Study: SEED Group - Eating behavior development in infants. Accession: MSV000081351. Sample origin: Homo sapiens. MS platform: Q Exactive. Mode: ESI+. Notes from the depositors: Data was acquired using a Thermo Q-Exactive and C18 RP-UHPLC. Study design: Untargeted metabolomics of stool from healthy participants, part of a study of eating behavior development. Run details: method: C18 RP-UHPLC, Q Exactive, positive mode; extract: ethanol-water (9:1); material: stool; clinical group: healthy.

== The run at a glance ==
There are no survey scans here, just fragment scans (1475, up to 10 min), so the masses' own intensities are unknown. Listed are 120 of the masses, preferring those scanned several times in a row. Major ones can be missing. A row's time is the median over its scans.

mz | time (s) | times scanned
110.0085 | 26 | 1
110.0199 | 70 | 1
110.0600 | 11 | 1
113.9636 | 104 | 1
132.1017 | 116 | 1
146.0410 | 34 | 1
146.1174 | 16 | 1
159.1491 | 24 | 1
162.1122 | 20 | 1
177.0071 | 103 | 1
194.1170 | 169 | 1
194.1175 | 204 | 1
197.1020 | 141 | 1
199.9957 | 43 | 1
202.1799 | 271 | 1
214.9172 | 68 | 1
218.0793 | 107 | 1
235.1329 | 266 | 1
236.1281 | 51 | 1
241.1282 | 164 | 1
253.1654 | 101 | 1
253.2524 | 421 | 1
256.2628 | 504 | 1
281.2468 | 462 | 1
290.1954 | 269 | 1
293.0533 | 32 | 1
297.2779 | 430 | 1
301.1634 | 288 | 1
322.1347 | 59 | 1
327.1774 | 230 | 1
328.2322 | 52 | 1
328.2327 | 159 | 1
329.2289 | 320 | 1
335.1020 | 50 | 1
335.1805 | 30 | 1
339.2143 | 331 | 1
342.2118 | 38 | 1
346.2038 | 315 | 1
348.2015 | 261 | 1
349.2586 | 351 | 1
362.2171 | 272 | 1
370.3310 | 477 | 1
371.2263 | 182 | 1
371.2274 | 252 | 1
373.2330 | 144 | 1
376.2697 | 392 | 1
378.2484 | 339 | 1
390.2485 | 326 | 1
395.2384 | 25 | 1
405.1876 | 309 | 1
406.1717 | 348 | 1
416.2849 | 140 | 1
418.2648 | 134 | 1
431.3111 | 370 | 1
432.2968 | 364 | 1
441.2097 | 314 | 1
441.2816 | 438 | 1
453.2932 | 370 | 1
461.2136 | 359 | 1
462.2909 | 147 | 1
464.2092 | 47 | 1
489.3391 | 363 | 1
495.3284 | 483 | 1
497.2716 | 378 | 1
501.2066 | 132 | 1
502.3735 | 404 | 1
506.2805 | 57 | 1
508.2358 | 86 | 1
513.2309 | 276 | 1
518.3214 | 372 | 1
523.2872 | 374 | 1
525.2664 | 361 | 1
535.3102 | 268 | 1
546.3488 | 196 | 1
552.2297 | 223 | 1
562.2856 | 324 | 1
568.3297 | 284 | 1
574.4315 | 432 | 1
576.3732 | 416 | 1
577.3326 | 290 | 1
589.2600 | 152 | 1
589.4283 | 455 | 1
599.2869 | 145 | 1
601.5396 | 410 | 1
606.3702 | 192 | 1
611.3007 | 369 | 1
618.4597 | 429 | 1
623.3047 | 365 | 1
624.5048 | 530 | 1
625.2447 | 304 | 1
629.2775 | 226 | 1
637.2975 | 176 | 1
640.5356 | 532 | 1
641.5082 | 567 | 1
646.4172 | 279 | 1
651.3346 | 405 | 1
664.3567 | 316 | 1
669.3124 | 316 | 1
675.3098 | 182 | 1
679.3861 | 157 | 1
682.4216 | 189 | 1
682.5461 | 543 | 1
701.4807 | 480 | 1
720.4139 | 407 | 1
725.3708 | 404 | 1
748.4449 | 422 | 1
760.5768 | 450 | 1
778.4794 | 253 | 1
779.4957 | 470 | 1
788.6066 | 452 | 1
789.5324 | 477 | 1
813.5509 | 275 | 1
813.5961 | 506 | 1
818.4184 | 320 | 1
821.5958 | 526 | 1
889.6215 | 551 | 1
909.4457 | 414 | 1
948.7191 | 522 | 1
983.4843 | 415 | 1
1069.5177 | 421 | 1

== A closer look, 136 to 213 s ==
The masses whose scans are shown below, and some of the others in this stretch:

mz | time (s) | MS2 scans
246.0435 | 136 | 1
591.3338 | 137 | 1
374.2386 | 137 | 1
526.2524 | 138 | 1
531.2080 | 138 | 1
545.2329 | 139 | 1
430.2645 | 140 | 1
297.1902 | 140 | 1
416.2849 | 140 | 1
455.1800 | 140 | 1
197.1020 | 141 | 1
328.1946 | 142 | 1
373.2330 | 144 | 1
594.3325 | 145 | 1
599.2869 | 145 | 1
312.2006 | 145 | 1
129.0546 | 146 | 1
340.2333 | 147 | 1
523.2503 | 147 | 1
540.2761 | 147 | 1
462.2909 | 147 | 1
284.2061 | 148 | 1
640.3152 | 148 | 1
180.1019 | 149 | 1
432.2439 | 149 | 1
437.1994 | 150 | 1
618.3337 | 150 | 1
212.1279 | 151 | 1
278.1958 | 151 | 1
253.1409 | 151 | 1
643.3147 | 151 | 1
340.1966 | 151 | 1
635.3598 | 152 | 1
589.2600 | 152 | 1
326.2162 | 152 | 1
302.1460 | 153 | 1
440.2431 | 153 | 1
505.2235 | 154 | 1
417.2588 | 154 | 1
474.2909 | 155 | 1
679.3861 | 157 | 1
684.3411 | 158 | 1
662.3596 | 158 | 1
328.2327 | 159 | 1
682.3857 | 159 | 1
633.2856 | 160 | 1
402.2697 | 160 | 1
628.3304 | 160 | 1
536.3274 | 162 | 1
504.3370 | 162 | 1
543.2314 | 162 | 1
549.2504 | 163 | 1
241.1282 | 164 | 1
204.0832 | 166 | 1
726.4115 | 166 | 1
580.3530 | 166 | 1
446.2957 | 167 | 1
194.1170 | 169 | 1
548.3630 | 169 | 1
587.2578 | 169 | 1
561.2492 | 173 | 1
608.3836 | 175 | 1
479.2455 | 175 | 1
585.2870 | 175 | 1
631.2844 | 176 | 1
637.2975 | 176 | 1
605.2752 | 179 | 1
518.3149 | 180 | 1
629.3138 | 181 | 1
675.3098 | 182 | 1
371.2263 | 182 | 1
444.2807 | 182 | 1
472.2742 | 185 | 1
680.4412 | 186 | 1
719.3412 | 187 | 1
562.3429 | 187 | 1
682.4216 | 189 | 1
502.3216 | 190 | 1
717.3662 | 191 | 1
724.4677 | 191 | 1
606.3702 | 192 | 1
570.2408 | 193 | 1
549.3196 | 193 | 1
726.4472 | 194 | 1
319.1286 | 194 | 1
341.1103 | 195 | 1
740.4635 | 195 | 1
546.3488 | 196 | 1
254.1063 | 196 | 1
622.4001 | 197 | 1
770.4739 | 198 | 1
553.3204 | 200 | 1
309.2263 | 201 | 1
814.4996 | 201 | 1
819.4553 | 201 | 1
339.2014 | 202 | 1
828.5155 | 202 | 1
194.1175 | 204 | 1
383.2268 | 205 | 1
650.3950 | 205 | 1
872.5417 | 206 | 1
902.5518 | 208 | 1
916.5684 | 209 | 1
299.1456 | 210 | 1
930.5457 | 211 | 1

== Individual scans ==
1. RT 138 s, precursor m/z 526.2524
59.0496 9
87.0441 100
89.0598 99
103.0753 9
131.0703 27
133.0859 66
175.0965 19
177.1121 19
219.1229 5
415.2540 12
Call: Low-mass fragments fit 131.0703 C6H11O3+, 103.0753 C5H11O2+, 89.0598 C4H9O2+, 87.0441 C4H7O2+, 59.0496 C3H7O+. Possible markers: 89.0598 (polyethylene glycol unit). Formula: undetermined. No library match.

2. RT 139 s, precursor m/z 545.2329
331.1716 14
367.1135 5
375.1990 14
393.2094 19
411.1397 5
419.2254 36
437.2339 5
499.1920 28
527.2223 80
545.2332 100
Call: C23H34N6NaO8+; most likely C23H34N6O8 as [M+Na]+. No structure assigned. This ion alone may not settle the call. (p = 0.81).
Annotated peaks:
  499.1920 C21H28N6NaO7+
  527.2223 C23H32N6NaO7+
  545.2332 precursor

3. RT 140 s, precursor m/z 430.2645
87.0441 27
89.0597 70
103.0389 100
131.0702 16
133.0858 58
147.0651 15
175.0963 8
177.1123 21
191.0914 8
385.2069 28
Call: [M+NH4]+ of C18H36O10; best candidate, uncertain: CCOC(=O)COCCOCCOCCOCCOCCOCCOCCO. (p = 0.69). Likely class: Carboxylic acids and derivatives.
Annotated peaks:
  87.0441 C4H7O2+
  89.0597 C4H9O2+
  103.0389 C4H7O3+
  131.0702 C6H11O3+
  147.0651 C6H11O4+
  175.0963 C8H15O4+
  177.1123 C8H17O4+
  191.0914 C8H15O5+
  385.2069 C16H33O10+
Chance of each structure for C18H36O10 [M+NH4]+:
  0.69 CCOC(=O)COCCOCCOCCOCCOCCOCCOCCO
  0.05 COC(=O)CCOCCOCCOCCOCCOCCOCCOCCO
  0.26 none of these

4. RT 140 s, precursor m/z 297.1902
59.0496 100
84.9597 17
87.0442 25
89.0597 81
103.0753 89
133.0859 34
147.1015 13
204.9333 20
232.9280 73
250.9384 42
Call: [M+H]+ of C13H28O7, probably hexaethylene glycol monomethyl ether, COCCOCCOCCOCCOCCOCCO. (p = 0.72).
Annotated peaks:
  59.0496 C3H7O+
  87.0442 C4H7O2+
  89.0597 C4H9O2+
  103.0753 C5H11O2+ (*CCOCCOC)
  147.1015 C7H15O3+ (*CCOCCOCCOC)
Chance of each structure for C13H28O7 [M+H]+:
  0.72 hexaethylene glycol monomethyl ether, COCCOCCOCCOCCOCCOCCO
  0.28 none of these

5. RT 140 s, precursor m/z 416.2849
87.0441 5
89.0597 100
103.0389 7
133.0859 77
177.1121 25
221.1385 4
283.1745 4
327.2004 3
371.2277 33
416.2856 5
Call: C18H42NO9+; most likely C18H38O9 as [M+NH4]+. No structure assigned. (p = 0.84). Likely class: Organooxygen compounds.
Annotated peaks:
  87.0441 C4H7O2+
  89.0597 C4H9O2+
  103.0389 C4H7O3+
  177.1121 C8H17O4+
  221.1385 C10H21O5+
  371.2277 C16H35O9+
  416.2856 precursor
Chance of each structure for C18H38O9 [M+NH4]+:
  0.41 3,6,9,12,15,18,21,24-octaoxahexacosan-1-ol, CCOCCOCCOCCOCCOCCOCCOCCOCCO
  0.59 none of these

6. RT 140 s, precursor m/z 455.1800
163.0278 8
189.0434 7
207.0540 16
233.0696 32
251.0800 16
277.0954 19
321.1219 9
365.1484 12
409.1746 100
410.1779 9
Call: Likely metal adduct ion. (p = 0.56)

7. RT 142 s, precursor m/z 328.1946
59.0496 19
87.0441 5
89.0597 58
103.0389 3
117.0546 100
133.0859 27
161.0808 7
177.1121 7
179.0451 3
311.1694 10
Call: [M+NH4]+ of C13H26O8, probably COC(=O)COCCOCCOCCOCCOCCO. (p = 0.72). Likely class: Carboxylic acids and derivatives.
Annotated peaks:
  59.0496 C3H7O+
  87.0441 C4H7O2+
  89.0597 C4H9O2+ (*CCOCCO)
  117.0546 C5H9O3+
  161.0808 C7H13O4+
  177.1121 C8H17O4+ (*CCOCCOCCOCCO)
  311.1694 C13H27O8+
Chance of each structure for C13H26O8 [M+NH4]+:
  0.72 COC(=O)COCCOCCOCCOCCOCCO
  0.28 none of these

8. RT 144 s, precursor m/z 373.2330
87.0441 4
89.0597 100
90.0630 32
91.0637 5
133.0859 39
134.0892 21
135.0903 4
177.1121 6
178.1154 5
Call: Low-mass fragments fit 89.0597 C4H9O2+. Possible markers: 89.0597 (polyethylene glycol unit). Formula: undetermined. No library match.

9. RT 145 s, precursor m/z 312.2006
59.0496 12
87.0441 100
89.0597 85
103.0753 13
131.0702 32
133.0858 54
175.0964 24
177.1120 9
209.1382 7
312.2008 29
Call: C13H30NO7+; most likely C13H26O7 as [M+NH4]+. No structure assigned. (p = 0.80).
Annotated peaks:
  59.0496 C3H7O+
  87.0441 C4H7O2+
  89.0597 C4H9O2+
  103.0753 C5H11O2+
  131.0702 C6H11O3+
  177.1120 C8H17O4+
  209.1382 C9H21O5+
  312.2008 precursor
Chance of each structure for C13H26O7 [M+NH4]+:
  0.29 COCCOCCOCCOCCOCCC(=O)OC
  0.04 OCCOCCOCCOCCOCCOCC1CO1
  0.04 COCCOCCOCCOCCOCCOCC=O
  0.63 none of these

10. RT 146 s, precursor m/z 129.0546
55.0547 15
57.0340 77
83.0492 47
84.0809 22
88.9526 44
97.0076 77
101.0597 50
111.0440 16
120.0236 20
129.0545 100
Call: Losses from the precursor: H2O to 111.0440, CO to 101.0597, CH2O2 to 83.0492, C2H2O3 to 55.0547. Low-mass fragments fit 111.0440 C6H7O2+, 101.0597 C5H9O2+, 83.0492 C5H7O+, 57.0340 C3H5O+, 55.0547 C4H7+. Formula: undetermined. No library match.

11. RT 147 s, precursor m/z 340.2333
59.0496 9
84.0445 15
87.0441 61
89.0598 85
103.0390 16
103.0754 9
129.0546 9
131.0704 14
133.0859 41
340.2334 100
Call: Best ion formula, uncertain: C15H34NO7+. This ion alone may not settle the call. (p = 0.84).
Annotated peaks:
  59.0496 C3H7O+
  84.0445 C4H6NO+
  87.0441 C4H7O2+
  89.0598 C4H9O2+
  103.0390 C4H7O3+
  103.0754 C5H11O2+
  129.0546 C6H9O3+
  131.0704 C6H11O3+
  340.2334 precursor

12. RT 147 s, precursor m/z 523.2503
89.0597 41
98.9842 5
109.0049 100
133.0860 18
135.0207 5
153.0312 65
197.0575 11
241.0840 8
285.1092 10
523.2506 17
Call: C20H44O13P+; most likely C20H43O13P as [M+H]+. No structure assigned. (p = 0.71).
Annotated peaks:
  89.0597 C4H9O2+
  98.9842 H4O4P+
  109.0049 C2H6O3P+
  135.0207 C4H8O3P+
  153.0312 C4H10O4P+
  197.0575 C6H14O5P+
  241.0840 C8H18O6P+
  285.1092 C10H22O7P+
  523.2506 precursor
Chance of each structure for C20H43O13P [M+H]+:
  0.22 O=P(O)(O)CCOCCOCCOCCOCCOCCOCCOCCOCCOCCO (in silico)
  0.78 none of these

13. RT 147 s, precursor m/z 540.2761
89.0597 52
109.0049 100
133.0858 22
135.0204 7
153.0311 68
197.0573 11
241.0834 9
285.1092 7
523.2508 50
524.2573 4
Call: Comes out with scan 12, and the two masses fit one molecule, C20H43O13P, as [M+H]+ there and [M+NH4]+ here. That would make the ion C20H47NO13P+.
Annotated peaks:
  89.0597 C4H9O2+
  109.0049 C2H6O3P+
  135.0204 C4H8O3P+
  153.0311 C4H10O4P+
  197.0573 C6H14O5P+
  241.0834 C8H18O6P+
  285.1092 C10H22O7P+
  523.2508 C20H44O13P+

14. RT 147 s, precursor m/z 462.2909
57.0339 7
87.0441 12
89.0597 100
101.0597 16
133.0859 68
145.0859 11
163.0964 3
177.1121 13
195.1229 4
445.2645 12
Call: C19H44NO11+; most likely C19H40O11 as [M+NH4]+. No structure assigned. (p = 0.98).
Annotated peaks:
  57.0339 C3H5O+
  87.0441 C4H7O2+
  89.0597 C4H9O2+
  101.0597 C5H9O2+
  145.0859 C7H13O3+
  177.1121 C8H17O4+
  445.2645 C19H41O11+
Chance of each structure for C19H40O11 [M+NH4]+:
  0.08 OCCOCCOCCOCCOCCOCCOCCOCCOCC(O)CO (in silico)
  0.03 OCCOCCOCCOCCOCCOCCOCCOCCOCCOCO
  0.89 none of these

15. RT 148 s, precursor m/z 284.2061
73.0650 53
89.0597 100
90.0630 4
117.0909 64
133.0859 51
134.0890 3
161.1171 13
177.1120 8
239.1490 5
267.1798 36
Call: [M+NH4]+ of C12H26O6; best candidate, uncertain: 3,6,9,12,15-Pentaoxaheptadecan-1-ol, CCOCCOCCOCCOCCOCCO. (p = 0.62).
Annotated peaks:
  73.0650 C4H9O+
  89.0597 C4H9O2+
  117.0909 C6H13O2+
  239.1490 C10H23O6+
  267.1798 C12H27O6+
Chance of each structure for C12H26O6 [M+NH4]+:
  0.62 3,6,9,12,15-Pentaoxaheptadecan-1-ol, CCOCCOCCOCCOCCOCCO
  0.38 none of these

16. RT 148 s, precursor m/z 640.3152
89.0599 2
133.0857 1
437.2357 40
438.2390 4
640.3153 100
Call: C26H51NNaO15+; most likely C26H51NO15 as [M+Na]+. No structure assigned. This ion alone may not settle the call. (p = 0.83).
Annotated peaks:
  89.0599 C4H9O2+
  437.2357 C18H38NaO10+
  640.3153 precursor

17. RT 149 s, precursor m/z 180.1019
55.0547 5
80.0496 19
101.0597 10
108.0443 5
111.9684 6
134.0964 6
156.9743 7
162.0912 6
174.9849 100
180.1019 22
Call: Composition C10H14NO2+; not identified further. Some main peaks are unassigned, so the spectrum may be mixed.

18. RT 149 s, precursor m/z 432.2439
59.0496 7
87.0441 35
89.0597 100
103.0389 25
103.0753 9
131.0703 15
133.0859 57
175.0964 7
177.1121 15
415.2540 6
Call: Best ion formula, uncertain: C17H38NO11+. (p = 0.69).
Annotated peaks:
  59.0496 C3H7O+
  87.0441 C4H7O2+
  89.0597 C4H9O2+
  103.0389 C4H7O3+
  103.0753 C5H11O2+
  131.0703 C6H11O3+
  175.0964 C8H15O4+
  177.1121 C8H17O4+
Chance of each structure for C17H34O11 [M+NH4]+:
  0.49 O=C(O)OCCOCCOCCOCCOCCOCCOCCOCCO
  0.51 none of these

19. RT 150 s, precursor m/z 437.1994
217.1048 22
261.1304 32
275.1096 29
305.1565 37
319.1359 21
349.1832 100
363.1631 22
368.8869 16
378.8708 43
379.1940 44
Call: C17H34NaO11+; most likely C17H34O11 as [M+Na]+. No structure assigned. (p = 0.86).
Annotated peaks:
  217.1048 C8H18NaO5+
  261.1304 C10H22NaO6+
  275.1096 C10H20NaO7+
  305.1565 C12H26NaO7+
  319.1359 C12H24NaO8+
  349.1832 C14H30NaO8+
  379.1940 C15H32NaO9+

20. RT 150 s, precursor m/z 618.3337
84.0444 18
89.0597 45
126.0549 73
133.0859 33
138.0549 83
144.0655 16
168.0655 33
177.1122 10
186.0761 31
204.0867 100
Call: Elutes with scan 16, and the two masses fit one molecule, C26H51NO15, as [M+Na]+ there and [M+H]+ here. The ion is then C26H52NO15+.
Annotated peaks:
  84.0444 C4H6NO+
  89.0597 C4H9O2+
  126.0549 C6H8NO2+
  138.0549 C7H8NO2+
  144.0655 C6H10NO3+
  168.0655 C8H10NO3+
  177.1122 C8H17O4+
  186.0761 C8H12NO4+
  204.0867 C8H14NO5+
Chance of each structure for C26H51NO15 [M+H]+:
  0.19 CC(=O)NC1C(OCCOCCOCCOCCOCCOCCOCCOCCOCCO)OC(CO)C(O)C1O (in silico)
  0.81 none of these

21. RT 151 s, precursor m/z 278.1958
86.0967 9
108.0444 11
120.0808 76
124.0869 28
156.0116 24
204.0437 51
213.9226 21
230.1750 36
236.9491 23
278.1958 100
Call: Low-mass fragments fit 124.0869 C6H10N3+, 86.0967 C5H12N+. Formula: undetermined. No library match.

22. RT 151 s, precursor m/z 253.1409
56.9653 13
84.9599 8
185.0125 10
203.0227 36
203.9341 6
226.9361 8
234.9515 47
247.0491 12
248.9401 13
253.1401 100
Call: Best ion formula, uncertain: C12H22NaO4+. The call may need more than this one scan. Some main peaks are unassigned, so the spectrum may be mixed.

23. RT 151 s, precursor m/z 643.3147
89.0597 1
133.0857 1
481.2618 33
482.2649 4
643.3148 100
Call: Best ion formula, uncertain: C26H52NaO16+. A better scan would help confirm this. (p = 0.69).
Annotated peaks:
  89.0597 C4H9O2+
  481.2618 C20H42NaO11+
  643.3148 precursor

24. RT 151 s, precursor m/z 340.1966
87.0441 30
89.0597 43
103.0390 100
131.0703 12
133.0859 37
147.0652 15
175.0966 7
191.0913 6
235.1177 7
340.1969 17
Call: [M+NH4]+ of C14H26O8; best candidate, uncertain: 1,4,7,10,13,16,19-heptaoxacyclohenicosan-2-one, O=C1COCCOCCOCCOCCOCCOCCO1. (p = 0.64).
Annotated peaks:
  87.0441 C4H7O2+
  89.0597 C4H9O2+
  103.0390 C4H7O3+
  131.0703 C6H11O3+
  147.0652 C6H11O4+
  175.0966 C8H15O4+
  191.0913 C8H15O5+
  235.1177 C10H19O6+
  340.1969 precursor
Chance of each structure for C14H26O8 [M+NH4]+:
  0.64 1,4,7,10,13,16,19-heptaoxacyclohenicosan-2-one, O=C1COCCOCCOCCOCCOCCOCCO1
  0.36 none of these

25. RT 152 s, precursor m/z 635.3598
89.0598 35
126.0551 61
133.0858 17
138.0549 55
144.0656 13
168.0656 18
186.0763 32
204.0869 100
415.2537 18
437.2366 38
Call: Elutes with scan 16, and the two masses fit one molecule, C26H51NO15, as [M+Na]+ there and [M+NH4]+ here. So this ion is probably C26H55N2O15+.
Annotated peaks:
  89.0598 C4H9O2+
  126.0551 C6H8NO2+
  138.0549 C7H8NO2+
  144.0656 C6H10NO3+
  168.0656 C8H10NO3+
  186.0763 C8H12NO4+
  204.0869 C8H14NO5+
  415.2537 C18H39O10+
Chance of each structure for C26H51NO15 [M+NH4]+:
  0.17 CC(=O)NC1C(OCCOCCOCCOCCOCCOCCOCCOCCOCCO)OC(CO)C(O)C1O (in silico)
  0.83 none of these

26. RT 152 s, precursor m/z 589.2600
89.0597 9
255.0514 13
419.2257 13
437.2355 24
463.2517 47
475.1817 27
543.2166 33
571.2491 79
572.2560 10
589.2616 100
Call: Losses from the precursor: H2O to 571.2491, C2H6O to 543.2166. Low-mass fragments fit 89.0597 C4H9O2+. Formula: undetermined. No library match.

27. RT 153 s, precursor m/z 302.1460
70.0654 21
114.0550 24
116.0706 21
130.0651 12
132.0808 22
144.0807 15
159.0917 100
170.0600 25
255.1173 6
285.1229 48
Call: Low-mass fragments fit 159.0917 C10H11N2+, 144.0807 C10H10N+, 132.0808 C9H10N+, 130.0651 C9H8N+, 116.0706 C5H10NO2+, 114.0550 C5H8NO2+, 70.0654 C4H8N+. Possible markers: 159.0917 (tryptophan immonium), 70.0654 (proline immonium). Formula: undetermined. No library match.

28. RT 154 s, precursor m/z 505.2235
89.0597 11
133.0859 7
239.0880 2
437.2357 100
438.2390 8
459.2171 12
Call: Losses from the precursor: CH2O2 to 459.2171. Low-mass fragments fit 89.0597 C4H9O2+. Formula: undetermined. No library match.

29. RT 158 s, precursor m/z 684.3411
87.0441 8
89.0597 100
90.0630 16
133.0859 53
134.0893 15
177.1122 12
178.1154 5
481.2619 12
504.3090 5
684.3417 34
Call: C28H55NNaO16+; most likely C28H55NO16 as [M+Na]+. No structure assigned. (p = 0.83). Likely class: Organooxygen compounds. This ion alone may not settle the call.
Annotated peaks:
  87.0441 C4H7O2+
  89.0597 C4H9O2+
  177.1122 C8H17O4+
  481.2619 C20H42NaO11+
  684.3417 precursor

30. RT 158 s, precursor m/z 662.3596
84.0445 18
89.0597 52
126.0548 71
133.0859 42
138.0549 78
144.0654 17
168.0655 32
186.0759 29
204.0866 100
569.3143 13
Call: Elutes with scan 29, and together they fit one molecule, C28H55NO16, as [M+Na]+ there and [M+H]+ here. So this ion is probably C28H56NO16+.
Annotated peaks:
  84.0445 C4H6NO+
  89.0597 C4H9O2+
  126.0548 C6H8NO2+
  138.0549 C7H8NO2+
  144.0654 C6H10NO3+
  168.0655 C8H10NO3+
  186.0759 C8H12NO4+
  204.0866 C8H14NO5+
  569.3143 C26H49O13+

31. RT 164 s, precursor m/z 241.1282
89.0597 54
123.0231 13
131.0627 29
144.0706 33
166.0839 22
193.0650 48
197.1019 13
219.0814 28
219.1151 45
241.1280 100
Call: Low-mass fragments fit 89.0597 C4H9O2+. Possible markers: 89.0597 (polyethylene glycol unit). Formula: undetermined. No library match.

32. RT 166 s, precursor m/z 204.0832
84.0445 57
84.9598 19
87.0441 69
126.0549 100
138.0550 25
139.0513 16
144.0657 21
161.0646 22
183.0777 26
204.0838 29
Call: Formula: undetermined. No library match.

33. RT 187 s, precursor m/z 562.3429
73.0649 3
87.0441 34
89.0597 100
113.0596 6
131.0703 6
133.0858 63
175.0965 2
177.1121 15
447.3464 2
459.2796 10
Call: C24H52NO13+; most likely C24H48O13 as [M+NH4]+. No structure assigned. (p = 0.94).
Annotated peaks:
  87.0441 C4H7O2+
  89.0597 C4H9O2+
  113.0596 C6H9O2+
  131.0703 C6H11O3+
  177.1121 C8H17O4+
  459.2796 C20H43O11+
Chance of each structure for C24H48O13 [M+NH4]+:
  0.40 COC(=O)CCOCCOCCOCCOCCOCCOCCOCCOCCOCCOCCO
  0.04 O=C(O)CCCOCCOCCOCCOCCOCCOCCOCCOCCOCCOCCO (in silico)
  0.56 none of these

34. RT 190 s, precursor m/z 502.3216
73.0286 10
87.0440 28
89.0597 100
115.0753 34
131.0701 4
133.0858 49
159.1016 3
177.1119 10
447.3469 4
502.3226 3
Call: C22H48NO11+; most likely C22H44O11 as [M+NH4]+. No structure assigned. (p = 0.95). Likely class: Organooxygen compounds.
Annotated peaks:
  73.0286 C3H5O2+
  87.0440 C4H7O2+
  89.0597 C4H9O2+
  115.0753 C6H11O2+
  177.1119 C8H17O4+
  502.3226 precursor

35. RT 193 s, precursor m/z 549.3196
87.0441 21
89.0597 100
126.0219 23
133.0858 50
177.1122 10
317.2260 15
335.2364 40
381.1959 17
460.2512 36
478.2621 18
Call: Best ion formula, uncertain: C26H49N2O8S+. (p = 0.67). Likely class: Steroids and steroid derivatives.
Annotated peaks:
  87.0441 C4H7O2+
  89.0597 C4H9O2+
  126.0219 C2H8NO3S+
  177.1122 C8H17O4+
  317.2260 C16H33N2O2S+
  381.1959 C17H33O7S+
  460.2512 C26H38NO4S+
  478.2621 C26H40NO5S+
Chance of each structure for C26H45NO8S [M+NH4]+:
  0.07 CC(CCC(=O)NCCS(=O)(=O)O)C1CCC2C3C(O)CC4C(O)C(O)CCC4(C)C3CC(O)C12C
  0.03 CC(CCC(=O)NCCS(=O)(=O)O)C1CCC2(O)C3C(O)CC4CC(O)CC(O)C4(C)C3CCC12C
  0.90 none of these

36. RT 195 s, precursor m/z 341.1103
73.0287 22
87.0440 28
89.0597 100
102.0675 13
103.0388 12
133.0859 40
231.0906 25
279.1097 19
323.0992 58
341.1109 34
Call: C16H18N2NaO5+; most likely C16H18N2O5 as [M+Na]+. No structure assigned. This ion alone may not settle the call. (p = 0.91).
Annotated peaks:
  73.0287 C3H5O2+
  87.0440 C4H7O2+
  89.0597 C4H9O2+
  103.0388 C4H7O3+
  279.1097 C15H16N2NaO2+
  323.0992 C16H16N2NaO4+
  341.1109 precursor

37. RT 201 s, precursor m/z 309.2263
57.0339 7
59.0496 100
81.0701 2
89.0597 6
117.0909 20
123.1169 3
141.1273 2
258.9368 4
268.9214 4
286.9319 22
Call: C15H33O6+; most likely C15H32O6 as [M+H]+. No structure assigned. (p = 0.96).
Annotated peaks:
  57.0339 C3H5O+
  59.0496 C3H7O+
  89.0597 C4H9O2+
  117.0909 C6H13O2+
Chance of each structure for C15H32O6 [M+H]+:
  0.28 PPG (5), CC(O)COC(C)COC(C)COC(C)COC(C)CO
  0.08 CC(O)COCC(C)OC(C)COCC(C)OC(C)CO
  0.04 CC(O)COC(C)COCC(C)OCC(C)OCC(C)O
  0.03 OCCCOCCCOCCCOCCCOCCCO
  0.57 none of these

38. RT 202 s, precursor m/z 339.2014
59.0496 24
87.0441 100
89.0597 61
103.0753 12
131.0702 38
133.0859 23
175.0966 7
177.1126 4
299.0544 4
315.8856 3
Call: C15H31O8+; most likely C15H30O8 as [M+H]+. No structure assigned. (p = 0.92).
Annotated peaks:
  59.0496 C3H7O+
  87.0441 C4H7O2+
  89.0597 C4H9O2+
  103.0753 C5H11O2+
  131.0702 C6H11O3+
  175.0966 C8H15O4+
Chance of each structure for C15H30O8 [M+H]+:
  0.32 COCCOCCOCCOCCOCCOCCC(=O)OC
  0.68 none of these

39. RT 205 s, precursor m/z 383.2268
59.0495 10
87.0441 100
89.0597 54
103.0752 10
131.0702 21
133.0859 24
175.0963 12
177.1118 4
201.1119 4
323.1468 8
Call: C17H35O9+; most likely C17H34O9 as [M+H]+. No structure assigned. (p = 0.92).
Annotated peaks:
  59.0495 C3H7O+
  87.0441 C4H7O2+
  89.0597 C4H9O2+
  103.0752 C5H11O2+
  131.0702 C6H11O3+
  175.0963 C8H15O4+
  201.1119 C10H17O4+
Chance of each structure for C17H34O9 [M+H]+:
  0.13 COCCOCCOCCOCCOCCOCCOCCC(=O)OC
  0.06 2-methoxy-1,4,7,10,13,16,19,22-octaoxacyclotetracosane, COC1COCCOCCOCCOCCOCCOCCOCCO1
  0.81 none of these

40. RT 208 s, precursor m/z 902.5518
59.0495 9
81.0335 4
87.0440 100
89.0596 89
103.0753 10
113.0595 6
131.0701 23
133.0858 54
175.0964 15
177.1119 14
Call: Best ion formula, uncertain: C39H84NO21+. (p = 0.61).
Annotated peaks:
  59.0495 C3H7O+
  81.0335 C5H5O+
  87.0440 C4H7O2+
  89.0596 C4H9O2+
  103.0753 C5H11O2+
  113.0595 C6H9O2+
  131.0701 C6H11O3+
  175.0964 C8H15O4+
  177.1119 C8H17O4+

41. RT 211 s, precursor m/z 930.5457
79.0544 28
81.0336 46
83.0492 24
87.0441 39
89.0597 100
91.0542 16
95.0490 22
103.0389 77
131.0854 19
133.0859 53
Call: Best ion formula, uncertain: C42H76N9O14+. This ion alone may not settle the call. (p = 0.56).
Annotated peaks:
  79.0544 C6H7+
  81.0336 C5H5O+
  83.0492 C5H7O+
  87.0441 C4H7O2+
  89.0597 C4H9O2+
  91.0542 C7H7+
  95.0490 C6H7O+
  103.0389 C4H7O3+
  131.0854 C10H11+

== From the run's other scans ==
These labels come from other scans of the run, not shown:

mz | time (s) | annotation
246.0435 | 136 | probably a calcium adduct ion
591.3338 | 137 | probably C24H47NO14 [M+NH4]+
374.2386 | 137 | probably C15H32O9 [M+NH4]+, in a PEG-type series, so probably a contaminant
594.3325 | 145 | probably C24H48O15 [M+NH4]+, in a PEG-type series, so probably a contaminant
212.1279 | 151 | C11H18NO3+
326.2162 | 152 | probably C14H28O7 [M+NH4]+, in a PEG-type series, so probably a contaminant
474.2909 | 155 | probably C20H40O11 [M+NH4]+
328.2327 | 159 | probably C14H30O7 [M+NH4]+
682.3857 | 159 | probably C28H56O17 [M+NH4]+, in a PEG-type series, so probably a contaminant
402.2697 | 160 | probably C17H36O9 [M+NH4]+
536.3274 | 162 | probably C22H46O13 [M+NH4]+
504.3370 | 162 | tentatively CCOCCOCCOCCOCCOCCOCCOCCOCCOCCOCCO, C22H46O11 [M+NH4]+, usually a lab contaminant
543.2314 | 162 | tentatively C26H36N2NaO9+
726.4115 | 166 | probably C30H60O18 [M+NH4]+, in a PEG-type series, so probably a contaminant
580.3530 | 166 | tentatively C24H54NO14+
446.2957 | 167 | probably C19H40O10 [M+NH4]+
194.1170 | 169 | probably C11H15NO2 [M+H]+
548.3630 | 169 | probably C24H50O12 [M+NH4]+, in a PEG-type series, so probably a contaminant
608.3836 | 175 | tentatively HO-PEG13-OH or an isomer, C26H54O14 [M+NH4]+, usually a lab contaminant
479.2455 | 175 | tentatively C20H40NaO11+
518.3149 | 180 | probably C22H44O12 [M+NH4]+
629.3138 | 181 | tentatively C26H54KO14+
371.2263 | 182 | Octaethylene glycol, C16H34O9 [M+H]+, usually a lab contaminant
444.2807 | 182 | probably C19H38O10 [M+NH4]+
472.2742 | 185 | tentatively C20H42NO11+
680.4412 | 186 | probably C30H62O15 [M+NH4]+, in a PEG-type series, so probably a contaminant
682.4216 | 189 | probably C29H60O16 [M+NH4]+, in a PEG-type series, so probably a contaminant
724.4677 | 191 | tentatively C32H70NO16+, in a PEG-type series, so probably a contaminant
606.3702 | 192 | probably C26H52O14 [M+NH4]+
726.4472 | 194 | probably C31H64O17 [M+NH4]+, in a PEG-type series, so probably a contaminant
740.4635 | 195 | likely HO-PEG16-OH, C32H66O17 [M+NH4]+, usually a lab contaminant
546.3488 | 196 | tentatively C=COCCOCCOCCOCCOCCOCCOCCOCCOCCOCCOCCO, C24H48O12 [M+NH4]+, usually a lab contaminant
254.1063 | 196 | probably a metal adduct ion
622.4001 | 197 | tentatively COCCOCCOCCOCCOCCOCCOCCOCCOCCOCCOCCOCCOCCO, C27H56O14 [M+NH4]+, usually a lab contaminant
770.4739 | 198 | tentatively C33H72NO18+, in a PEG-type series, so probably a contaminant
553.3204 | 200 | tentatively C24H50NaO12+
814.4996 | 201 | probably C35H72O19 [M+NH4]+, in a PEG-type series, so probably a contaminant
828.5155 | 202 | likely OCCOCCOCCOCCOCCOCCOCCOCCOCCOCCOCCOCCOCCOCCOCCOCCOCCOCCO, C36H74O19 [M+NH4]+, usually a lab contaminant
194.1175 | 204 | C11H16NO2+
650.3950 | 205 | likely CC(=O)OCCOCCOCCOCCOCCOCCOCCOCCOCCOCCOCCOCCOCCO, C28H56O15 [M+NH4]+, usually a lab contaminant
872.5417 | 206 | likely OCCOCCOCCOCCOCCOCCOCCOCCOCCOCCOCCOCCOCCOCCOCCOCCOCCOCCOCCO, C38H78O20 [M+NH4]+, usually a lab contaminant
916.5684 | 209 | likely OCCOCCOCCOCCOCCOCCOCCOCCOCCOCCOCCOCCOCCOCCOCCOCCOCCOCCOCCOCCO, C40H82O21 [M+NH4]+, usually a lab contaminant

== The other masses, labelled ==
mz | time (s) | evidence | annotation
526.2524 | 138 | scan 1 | unknown
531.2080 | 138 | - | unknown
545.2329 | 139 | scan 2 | probably C23H34N6O8 [M+Na]+
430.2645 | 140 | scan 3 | tentatively CCOC(=O)COCCOCCOCCOCCOCCOCCOCCO, C18H36O10 [M+NH4]+, usually a lab contaminant
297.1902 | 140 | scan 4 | likely hexaethylene glycol monomethyl ether, C13H28O7 [M+H]+, usually a lab contaminant
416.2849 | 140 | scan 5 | probably C18H38O9 [M+NH4]+
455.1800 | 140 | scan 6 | probably a metal adduct ion
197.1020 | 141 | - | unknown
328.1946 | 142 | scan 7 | likely COC(=O)COCCOCCOCCOCCOCCO, C13H26O8 [M+NH4]+, usually a lab contaminant
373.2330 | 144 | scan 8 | unknown
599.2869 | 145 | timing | probably [M+Na]+ of the molecule that gives 594.3325 (C24H48O15), in a PEG-type series, so probably a contaminant
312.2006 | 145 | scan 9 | probably C13H26O7 [M+NH4]+
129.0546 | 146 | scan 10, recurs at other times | unknown (perhaps background, or a peak's tail)
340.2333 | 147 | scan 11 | tentatively C15H34NO7+
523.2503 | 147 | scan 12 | probably C20H43O13P [M+H]+
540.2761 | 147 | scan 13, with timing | probably [M+NH4]+ of the molecule that gives 523.2503 (C20H43O13P)
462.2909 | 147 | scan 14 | probably C19H40O11 [M+NH4]+, in a PEG-type series, so probably a contaminant
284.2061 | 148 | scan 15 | tentatively 3,6,9,12,15-Pentaoxaheptadecan-1-ol, C12H26O6 [M+NH4]+, usually a lab contaminant
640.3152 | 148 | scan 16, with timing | probably [M+Na]+ of the molecule that gives 618.3337 (C26H51NO15)
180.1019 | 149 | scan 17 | probably C10H14NO2+ (the spectrum may be mixed)
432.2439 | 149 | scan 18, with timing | probably [M+NH4]+ of the molecule that gives 437.1994 (C17H34O11)
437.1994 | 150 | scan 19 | probably C17H34O11 [M+Na]+
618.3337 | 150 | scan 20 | probably C26H51NO15 [M+H]+
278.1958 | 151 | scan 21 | unknown
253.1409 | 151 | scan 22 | tentatively C12H22NaO4+ (the spectrum may be mixed)
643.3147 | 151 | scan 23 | tentatively C26H52NaO16+
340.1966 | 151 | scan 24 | tentatively 1,4,7,10,13,16,19-heptaoxacyclohenicosan-2-one, C14H26O8 [M+NH4]+, usually a lab contaminant
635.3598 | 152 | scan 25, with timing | probably [M+NH4]+ of the molecule that gives 618.3337 (C26H51NO15)
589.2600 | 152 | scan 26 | unknown
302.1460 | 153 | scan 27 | unknown
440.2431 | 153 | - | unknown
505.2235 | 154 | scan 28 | unknown
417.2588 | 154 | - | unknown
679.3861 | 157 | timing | probably [M+NH4]+ of the molecule that gives 684.3411 (C28H55NO16)
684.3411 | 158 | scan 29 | probably C28H55NO16 [M+Na]+
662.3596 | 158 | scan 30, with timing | probably [M+H]+ of the molecule that gives 684.3411 (C28H55NO16)
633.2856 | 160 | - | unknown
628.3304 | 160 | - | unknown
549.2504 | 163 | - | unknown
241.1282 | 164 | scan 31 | unknown
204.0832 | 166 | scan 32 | unknown
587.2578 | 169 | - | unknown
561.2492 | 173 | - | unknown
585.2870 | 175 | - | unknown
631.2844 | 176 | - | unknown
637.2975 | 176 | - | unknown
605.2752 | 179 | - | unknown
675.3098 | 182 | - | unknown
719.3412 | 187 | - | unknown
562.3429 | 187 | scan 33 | probably C24H48O13 [M+NH4]+
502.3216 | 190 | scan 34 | probably C22H44O11 [M+NH4]+, in a PEG-type series, so probably a contaminant
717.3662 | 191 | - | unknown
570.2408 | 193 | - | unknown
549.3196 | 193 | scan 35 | tentatively C26H49N2O8S+
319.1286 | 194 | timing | probably [M+H]+ of the molecule that gives 341.1103 (C16H18N2O5)
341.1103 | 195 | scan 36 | probably C16H18N2O5 [M+Na]+
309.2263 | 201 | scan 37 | probably C15H32O6 [M+H]+
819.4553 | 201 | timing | probably [M+Na]+ of the molecule that gives 814.4996 (C35H72O19), in a PEG-type series, so probably a contaminant
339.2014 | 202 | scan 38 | probably C15H30O8 [M+H]+
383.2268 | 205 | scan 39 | probably C17H34O9 [M+H]+
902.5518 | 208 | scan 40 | tentatively C39H84NO21+, in a PEG-type series, so probably a contaminant
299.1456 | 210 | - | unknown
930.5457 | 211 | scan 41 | tentatively C42H76N9O14+

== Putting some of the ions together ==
- At 145 s, 2 masses probably come from one molecule, C24H48O15, in a PEG-type series, so probably a contaminant: 594.3325 [M+NH4]+ and 599.2869 [M+Na]+.
- At 147 s, 2 masses probably come from one molecule, C20H43O13P: 523.2503 [M+H]+ and 540.2761 [M+NH4]+.
- At 150 s, 2 masses probably come from one molecule, C17H34O11: 437.1994 [M+Na]+ and 432.2439 [M+NH4]+.
- At 150 s, 3 masses probably come from one molecule, C26H51NO15: 618.3337 [M+H]+, 640.3152 [M+Na]+ and 635.3598 [M+NH4]+.
- At 158 s, 3 masses probably come from one molecule, C28H55NO16: 684.3411 [M+Na]+, 662.3596 [M+H]+ and 679.3861 [M+NH4]+.
- At 195 s, 2 masses probably come from one molecule, C16H18N2O5: 341.1103 [M+Na]+ and 319.1286 [M+H]+.
- At 201 s, 2 masses probably come from one molecule, C35H72O19, in a PEG-type series, so probably a contaminant: 814.4996 [M+NH4]+ and 819.4553 [M+Na]+.